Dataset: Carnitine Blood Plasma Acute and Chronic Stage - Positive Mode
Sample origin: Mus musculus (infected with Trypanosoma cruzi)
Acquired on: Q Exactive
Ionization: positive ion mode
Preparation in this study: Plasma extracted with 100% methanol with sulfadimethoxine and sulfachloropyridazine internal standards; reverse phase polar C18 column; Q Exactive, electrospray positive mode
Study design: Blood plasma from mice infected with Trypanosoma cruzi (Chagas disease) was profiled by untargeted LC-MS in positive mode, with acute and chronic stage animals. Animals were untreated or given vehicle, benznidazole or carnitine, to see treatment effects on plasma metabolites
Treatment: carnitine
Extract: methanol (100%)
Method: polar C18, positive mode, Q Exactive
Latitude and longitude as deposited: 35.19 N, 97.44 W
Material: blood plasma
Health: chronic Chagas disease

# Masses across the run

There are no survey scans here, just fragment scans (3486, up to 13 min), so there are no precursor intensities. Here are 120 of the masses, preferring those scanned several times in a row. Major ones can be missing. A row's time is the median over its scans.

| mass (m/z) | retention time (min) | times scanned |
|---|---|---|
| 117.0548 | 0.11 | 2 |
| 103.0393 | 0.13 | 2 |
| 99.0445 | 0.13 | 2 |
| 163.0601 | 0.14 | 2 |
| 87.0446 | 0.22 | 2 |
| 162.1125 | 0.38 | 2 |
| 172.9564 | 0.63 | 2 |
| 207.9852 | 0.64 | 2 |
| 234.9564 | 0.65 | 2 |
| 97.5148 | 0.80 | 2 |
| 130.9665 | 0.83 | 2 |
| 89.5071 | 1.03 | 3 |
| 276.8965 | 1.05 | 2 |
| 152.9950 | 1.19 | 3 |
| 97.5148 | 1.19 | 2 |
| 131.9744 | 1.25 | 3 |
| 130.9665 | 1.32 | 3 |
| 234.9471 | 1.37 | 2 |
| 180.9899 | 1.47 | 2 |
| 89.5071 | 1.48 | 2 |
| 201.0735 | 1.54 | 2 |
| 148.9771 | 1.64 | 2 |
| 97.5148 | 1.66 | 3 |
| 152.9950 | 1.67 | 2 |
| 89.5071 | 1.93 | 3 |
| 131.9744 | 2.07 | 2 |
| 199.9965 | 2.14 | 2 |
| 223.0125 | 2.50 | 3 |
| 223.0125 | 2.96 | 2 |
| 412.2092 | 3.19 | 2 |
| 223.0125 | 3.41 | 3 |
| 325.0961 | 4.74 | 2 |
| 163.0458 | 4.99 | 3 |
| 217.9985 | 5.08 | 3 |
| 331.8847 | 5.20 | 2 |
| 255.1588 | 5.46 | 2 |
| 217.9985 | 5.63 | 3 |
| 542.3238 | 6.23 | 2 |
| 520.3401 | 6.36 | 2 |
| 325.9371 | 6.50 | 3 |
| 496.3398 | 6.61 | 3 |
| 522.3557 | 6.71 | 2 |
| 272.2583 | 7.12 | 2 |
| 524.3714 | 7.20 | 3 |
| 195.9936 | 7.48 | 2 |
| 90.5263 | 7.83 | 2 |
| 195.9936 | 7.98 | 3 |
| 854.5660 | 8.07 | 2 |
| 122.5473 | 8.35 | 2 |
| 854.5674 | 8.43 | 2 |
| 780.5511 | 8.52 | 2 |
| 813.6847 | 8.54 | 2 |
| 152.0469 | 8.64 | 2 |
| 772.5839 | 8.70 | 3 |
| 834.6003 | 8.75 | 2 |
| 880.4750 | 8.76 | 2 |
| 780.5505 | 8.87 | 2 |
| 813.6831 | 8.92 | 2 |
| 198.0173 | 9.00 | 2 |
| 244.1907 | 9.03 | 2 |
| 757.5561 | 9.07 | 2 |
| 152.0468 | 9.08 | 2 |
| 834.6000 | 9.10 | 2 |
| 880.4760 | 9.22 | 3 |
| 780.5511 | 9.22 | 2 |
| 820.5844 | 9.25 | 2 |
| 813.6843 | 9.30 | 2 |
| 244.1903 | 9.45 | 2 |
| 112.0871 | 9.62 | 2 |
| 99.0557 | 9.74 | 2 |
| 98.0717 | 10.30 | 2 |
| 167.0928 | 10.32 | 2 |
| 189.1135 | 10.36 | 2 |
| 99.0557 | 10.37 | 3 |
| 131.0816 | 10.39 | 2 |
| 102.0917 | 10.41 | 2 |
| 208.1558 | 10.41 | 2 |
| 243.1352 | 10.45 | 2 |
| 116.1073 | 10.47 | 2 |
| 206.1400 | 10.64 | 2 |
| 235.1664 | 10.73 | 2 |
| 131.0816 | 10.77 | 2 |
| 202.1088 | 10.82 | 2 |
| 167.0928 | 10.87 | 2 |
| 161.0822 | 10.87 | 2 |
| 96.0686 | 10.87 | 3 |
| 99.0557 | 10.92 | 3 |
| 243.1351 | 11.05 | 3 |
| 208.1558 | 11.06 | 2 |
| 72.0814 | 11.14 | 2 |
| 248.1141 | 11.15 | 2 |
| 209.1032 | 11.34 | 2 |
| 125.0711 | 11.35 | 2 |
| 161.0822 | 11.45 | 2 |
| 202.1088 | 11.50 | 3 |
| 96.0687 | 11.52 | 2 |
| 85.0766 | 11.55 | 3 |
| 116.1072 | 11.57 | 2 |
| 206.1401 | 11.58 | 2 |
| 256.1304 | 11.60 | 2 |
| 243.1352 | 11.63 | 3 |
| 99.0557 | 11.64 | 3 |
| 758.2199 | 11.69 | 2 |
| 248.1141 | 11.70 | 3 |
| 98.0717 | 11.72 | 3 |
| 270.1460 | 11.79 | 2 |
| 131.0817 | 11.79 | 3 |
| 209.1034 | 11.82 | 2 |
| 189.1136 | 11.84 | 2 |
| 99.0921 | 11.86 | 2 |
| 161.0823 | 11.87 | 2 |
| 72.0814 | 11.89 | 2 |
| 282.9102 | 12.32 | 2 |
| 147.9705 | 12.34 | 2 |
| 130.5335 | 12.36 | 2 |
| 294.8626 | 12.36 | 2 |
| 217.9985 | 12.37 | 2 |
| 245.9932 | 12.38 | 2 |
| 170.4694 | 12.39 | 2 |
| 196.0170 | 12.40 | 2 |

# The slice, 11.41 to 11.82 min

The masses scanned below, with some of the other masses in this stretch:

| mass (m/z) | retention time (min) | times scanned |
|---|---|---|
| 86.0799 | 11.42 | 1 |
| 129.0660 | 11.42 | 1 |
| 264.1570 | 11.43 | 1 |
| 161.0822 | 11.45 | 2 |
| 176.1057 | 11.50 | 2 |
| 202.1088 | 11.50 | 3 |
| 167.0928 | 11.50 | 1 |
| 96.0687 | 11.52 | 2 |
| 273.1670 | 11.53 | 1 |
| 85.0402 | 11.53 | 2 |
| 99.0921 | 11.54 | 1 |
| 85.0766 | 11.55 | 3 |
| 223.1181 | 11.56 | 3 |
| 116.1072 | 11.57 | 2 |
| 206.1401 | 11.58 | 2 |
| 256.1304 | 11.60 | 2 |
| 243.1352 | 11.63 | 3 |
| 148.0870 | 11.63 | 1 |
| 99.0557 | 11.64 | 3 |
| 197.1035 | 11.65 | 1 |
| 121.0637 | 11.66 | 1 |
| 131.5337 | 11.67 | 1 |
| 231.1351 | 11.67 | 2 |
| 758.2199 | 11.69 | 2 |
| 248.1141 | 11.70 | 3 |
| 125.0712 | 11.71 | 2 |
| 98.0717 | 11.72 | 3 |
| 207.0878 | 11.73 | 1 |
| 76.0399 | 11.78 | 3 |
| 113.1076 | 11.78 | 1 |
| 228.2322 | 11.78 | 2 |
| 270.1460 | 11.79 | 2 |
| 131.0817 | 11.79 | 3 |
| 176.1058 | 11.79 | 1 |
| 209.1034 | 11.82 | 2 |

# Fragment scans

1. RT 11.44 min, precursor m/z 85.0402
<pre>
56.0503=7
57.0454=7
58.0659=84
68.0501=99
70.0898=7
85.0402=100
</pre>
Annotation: Fragments with one fitting formula: 57.0454 C2H5N2+.

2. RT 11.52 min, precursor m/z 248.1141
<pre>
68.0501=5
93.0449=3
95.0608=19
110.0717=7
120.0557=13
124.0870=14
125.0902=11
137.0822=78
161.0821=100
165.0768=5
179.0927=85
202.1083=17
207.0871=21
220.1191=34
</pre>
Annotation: Best ion formula, uncertain: C11H14N5O2+. Confidence 0.61.
Peaks:
- m/z 68.0501 C4H6N+
- m/z 95.0608 C5H7N2+
- m/z 110.0717 C5H8N3+
- m/z 120.0557 C6H6N3+
- m/z 124.0870 C6H10N3+
- m/z 137.0822 C6H9N4+
- m/z 161.0821 C8H9N4+ (C3H5NO2 lost)
- m/z 165.0768 C7H9N4O+ (C4H5NO lost)
- m/z 179.0927 C8H11N4O+ (C3H3NO lost)
- m/z 202.1083 C10H12N5+ (CH2O2 lost)
- m/z 220.1191 C10H14N5O+ (CO lost)

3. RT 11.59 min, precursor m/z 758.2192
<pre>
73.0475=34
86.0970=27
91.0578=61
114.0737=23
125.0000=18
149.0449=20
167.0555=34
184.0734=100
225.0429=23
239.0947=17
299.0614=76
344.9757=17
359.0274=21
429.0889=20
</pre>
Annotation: Fragments with one fitting formula: 86.0970 C5H12N+.

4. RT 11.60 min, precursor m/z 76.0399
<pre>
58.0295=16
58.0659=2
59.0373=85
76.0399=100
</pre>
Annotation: Best ion formula, uncertain: C2H6NO2+. Confidence 0.67.
Possible structures for C2H5NO2 [M+H]+ (probability):
- N,N-dihydroxyethenamine, C=CN(O)O, p=0.11
- Glycine, NCC(=O)O, p=0.08
- Nitroethane, CC[N+](=O)[O-], p=0.06
- 2-hydroxyacetamide, NC(=O)CO, p=0.05
- Acetohydroxamic acid, CC(=O)NO, p=0.04
- other, p=0.66
Peaks:
- m/z 58.0295 C2H4NO+ (H2O lost)
- m/z 76.0399 precursor

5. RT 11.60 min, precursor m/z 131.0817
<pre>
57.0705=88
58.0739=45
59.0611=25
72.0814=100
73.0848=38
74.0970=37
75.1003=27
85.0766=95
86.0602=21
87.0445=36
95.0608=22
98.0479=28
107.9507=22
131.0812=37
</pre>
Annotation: Likely formula C5H10N2O2 ([M+H]+, ion C5H11N2O2+). Confidence 0.82.
Peaks:
- m/z 57.0705 C4H9+ (CH2N2O2 lost)
- m/z 59.0611 C2H7N2+ (C3H4O2 lost)
- m/z 72.0814 C4H10N+ (CHNO2 lost)
- m/z 85.0766 C4H9N2+ (CH2O2 lost)
- m/z 86.0602 C4H8NO+ (CH3NO lost)
- m/z 87.0445 C4H7O2+ (CH4N2 lost)
- m/z 95.0608 C5H7N2+ (2 H2O lost)
- m/z 131.0812 precursor

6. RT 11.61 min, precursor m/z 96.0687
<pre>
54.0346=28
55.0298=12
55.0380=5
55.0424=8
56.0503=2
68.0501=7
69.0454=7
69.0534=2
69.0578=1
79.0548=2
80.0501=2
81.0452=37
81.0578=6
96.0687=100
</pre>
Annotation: Fragments with one fitting formula: 81.0452 C4H5N2+, 80.0501 C5H6N+, 69.0454 C3H5N2+, 68.0501 C4H6N+, 56.0503 C3H6N+, 55.0298 C2H3N2+, 54.0346 C3H4N+.

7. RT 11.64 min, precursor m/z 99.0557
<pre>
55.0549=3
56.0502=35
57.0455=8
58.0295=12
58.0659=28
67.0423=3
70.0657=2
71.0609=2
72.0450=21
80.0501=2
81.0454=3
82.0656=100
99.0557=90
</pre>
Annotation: Likely formula C4H6N2O ([M+H]+, ion C4H7N2O+).

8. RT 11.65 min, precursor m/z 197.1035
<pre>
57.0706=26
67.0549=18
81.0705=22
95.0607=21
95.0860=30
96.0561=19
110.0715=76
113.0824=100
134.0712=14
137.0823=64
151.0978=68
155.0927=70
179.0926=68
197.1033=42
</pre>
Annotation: Best ion formula, uncertain: C8H13N4O2+. Confidence 0.77.
Peaks:
- m/z 57.0706 C4H9+
- m/z 67.0549 C5H7+
- m/z 81.0705 C6H9+
- m/z 95.0607 C5H7N2+
- m/z 96.0561 C4H6N3+
- m/z 110.0715 C5H8N3+ (C3H5NO2 lost)
- m/z 113.0824 C4H9N4+ (C4H4O2 lost)
- m/z 134.0712 C7H8N3+ (CH5NO2 lost)
- m/z 137.0823 C6H9N4+ (C2H4O2 lost)
- m/z 151.0978 C7H11N4+ (CH2O2 lost)
- m/z 155.0927 C6H11N4O+ (C2H2O lost)
- m/z 179.0926 C8H11N4O+ (H2O lost)
- m/z 197.1033 precursor

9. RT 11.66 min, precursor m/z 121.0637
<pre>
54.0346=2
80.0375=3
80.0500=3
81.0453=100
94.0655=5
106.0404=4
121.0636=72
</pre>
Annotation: Fragments with one fitting formula: 81.0453 C4H5N2+.

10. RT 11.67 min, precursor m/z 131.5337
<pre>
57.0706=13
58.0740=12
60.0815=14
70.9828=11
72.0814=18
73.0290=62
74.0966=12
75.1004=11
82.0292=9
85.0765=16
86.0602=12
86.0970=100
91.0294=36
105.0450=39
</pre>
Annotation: No annotation.

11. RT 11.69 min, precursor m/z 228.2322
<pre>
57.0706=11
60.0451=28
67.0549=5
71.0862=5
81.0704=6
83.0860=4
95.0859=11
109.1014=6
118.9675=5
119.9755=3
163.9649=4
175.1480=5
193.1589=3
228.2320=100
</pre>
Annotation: Likely formula C14H29NO ([M+H]+, ion C14H30NO+). Confidence 0.86.
Possible structures for C14H29NO [M+H]+ (probability):
- Tetradecanamide, CCCCCCCCCCCCCC(N)=O, p=0.15
- N-dodecylacetamide, CCCCCCCCCCCCNC(C)=O, p=0.07
- other, p=0.78
Peaks:
- m/z 57.0706 C4H9+
- m/z 60.0451 C2H6NO+
- m/z 67.0549 C5H7+
- m/z 71.0862 C5H11+
- m/z 81.0704 C6H9+
- m/z 83.0860 C6H11+
- m/z 95.0859 C7H11+
- m/z 109.1014 C8H13+
- m/z 228.2320 precursor

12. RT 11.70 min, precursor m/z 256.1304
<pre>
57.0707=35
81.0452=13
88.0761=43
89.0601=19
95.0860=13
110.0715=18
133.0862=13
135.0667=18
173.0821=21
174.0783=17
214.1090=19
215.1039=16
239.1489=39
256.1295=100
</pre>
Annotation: Likely magnesium adduct ion: MgC10H21N4Cl+. Confidence 0.63.

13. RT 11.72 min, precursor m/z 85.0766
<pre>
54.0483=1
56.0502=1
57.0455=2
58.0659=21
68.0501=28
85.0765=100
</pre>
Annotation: Likely formula C4H8N2 ([M+H]+, ion C4H9N2+). Confidence 0.71.
Possible structures for C4H8N2 [M+H]+ (probability):
- 4-aminobutanenitrile, N#CCCCN, p=0.11
- 2-methylpropane-1,3-diimine, CC(C=N)C=N, p=0.04
- other, p=0.85
Peaks:
- m/z 57.0455 C2H5N2+ (C2H4 lost)
- m/z 58.0659 C3H8N+ (HCN lost)
- m/z 68.0501 C4H6N+ (NH3 lost)
- m/z 85.0765 precursor

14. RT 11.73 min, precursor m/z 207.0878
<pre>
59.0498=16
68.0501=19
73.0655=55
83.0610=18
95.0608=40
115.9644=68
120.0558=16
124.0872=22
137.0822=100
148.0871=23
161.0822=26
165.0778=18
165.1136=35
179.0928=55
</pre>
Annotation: Best ion formula, uncertain: C9H11N4O2+. This spectrum alone may not be enough to confirm it. Confidence 0.67.
Peaks:
- m/z 59.0498 C3H7O+
- m/z 68.0501 C4H6N+
- m/z 83.0610 C4H7N2+
- m/z 95.0608 C5H7N2+
- m/z 120.0558 C6H6N3+ (C3H5NO2 lost)
- m/z 124.0872 C6H10N3+ (C3HNO2 lost)
- m/z 137.0822 C6H9N4+ (C3H2O2 lost)
- m/z 148.0871 C8H10N3+ (CHNO2 lost)
- m/z 161.0822 C8H9N4+ (CH2O2 lost)
- m/z 165.0778 C7H9N4O+ (C2H2O lost)
- m/z 179.0928 C8H11N4O+ (CO lost)

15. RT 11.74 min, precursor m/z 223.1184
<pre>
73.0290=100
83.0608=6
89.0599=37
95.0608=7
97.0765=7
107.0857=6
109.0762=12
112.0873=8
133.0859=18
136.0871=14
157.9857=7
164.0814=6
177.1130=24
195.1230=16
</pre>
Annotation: [M+H]+ of C9H18O6, probably 2-[2-[2-(2-hydroxyethoxy)ethoxy]ethoxy]ethyl formate, O=COCCOCCOCCOCCO. Confidence 0.74.
Possible structures for C9H18O6 [M+H]+ (probability):
- 2-[2-[2-(2-hydroxyethoxy)ethoxy]ethoxy]ethyl formate, O=COCCOCCOCCOCCO, p=0.74
- other, p=0.26
Peaks:
- m/z 73.0290 C3H5O2+
- m/z 89.0599 C4H9O2+
- m/z 107.0857 C8H11+
- m/z 133.0859 C6H13O3+ (C3H6O3 lost)
- m/z 177.1130 C8H17O4+ (CH2O2 lost)
- m/z 195.1230 C8H19O5+ (CO lost)

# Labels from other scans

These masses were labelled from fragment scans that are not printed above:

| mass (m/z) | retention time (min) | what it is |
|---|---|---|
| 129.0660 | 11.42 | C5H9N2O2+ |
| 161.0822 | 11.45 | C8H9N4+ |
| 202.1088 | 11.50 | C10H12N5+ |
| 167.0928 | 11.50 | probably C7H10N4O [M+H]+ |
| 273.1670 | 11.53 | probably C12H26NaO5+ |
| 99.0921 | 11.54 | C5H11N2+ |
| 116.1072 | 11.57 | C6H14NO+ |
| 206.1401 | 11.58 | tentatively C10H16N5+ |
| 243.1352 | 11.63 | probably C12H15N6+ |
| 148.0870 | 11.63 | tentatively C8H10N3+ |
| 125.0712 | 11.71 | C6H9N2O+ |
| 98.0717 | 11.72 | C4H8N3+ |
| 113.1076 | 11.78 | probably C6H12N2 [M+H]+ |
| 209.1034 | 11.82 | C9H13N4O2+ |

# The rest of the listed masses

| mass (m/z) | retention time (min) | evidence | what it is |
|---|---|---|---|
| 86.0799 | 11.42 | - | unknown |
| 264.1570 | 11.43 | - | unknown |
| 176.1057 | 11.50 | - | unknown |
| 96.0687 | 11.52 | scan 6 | unknown |
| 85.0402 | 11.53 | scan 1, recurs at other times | unknown (perhaps background, or a peak's tail) |
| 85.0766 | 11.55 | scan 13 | probably C4H8N2 [M+H]+ |
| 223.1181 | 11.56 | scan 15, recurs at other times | likely 2-[2-[2-(2-hydroxyethoxy)ethoxy]ethoxy]ethyl formate, C9H18O6 [M+H]+, usually a lab contaminant (perhaps background, or a peak's tail) |
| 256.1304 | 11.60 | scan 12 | probably a magnesium adduct ion |
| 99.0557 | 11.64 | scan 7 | probably C4H6N2O [M+H]+ |
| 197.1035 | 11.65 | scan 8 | tentatively C8H13N4O2+ |
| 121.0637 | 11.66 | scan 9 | unknown |
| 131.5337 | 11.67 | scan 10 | unknown |
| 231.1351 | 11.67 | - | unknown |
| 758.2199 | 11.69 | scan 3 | unknown |
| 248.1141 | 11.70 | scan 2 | tentatively C11H14N5O2+ |
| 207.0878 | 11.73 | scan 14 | tentatively C9H11N4O2+ |
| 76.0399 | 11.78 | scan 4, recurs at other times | tentatively C2H6NO2+ (perhaps background, or a peak's tail) |
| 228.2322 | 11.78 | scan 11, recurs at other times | probably C14H29NO [M+H]+ (perhaps background, or a peak's tail) |
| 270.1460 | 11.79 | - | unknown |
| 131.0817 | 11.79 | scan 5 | probably C5H10N2O2 [M+H]+ |
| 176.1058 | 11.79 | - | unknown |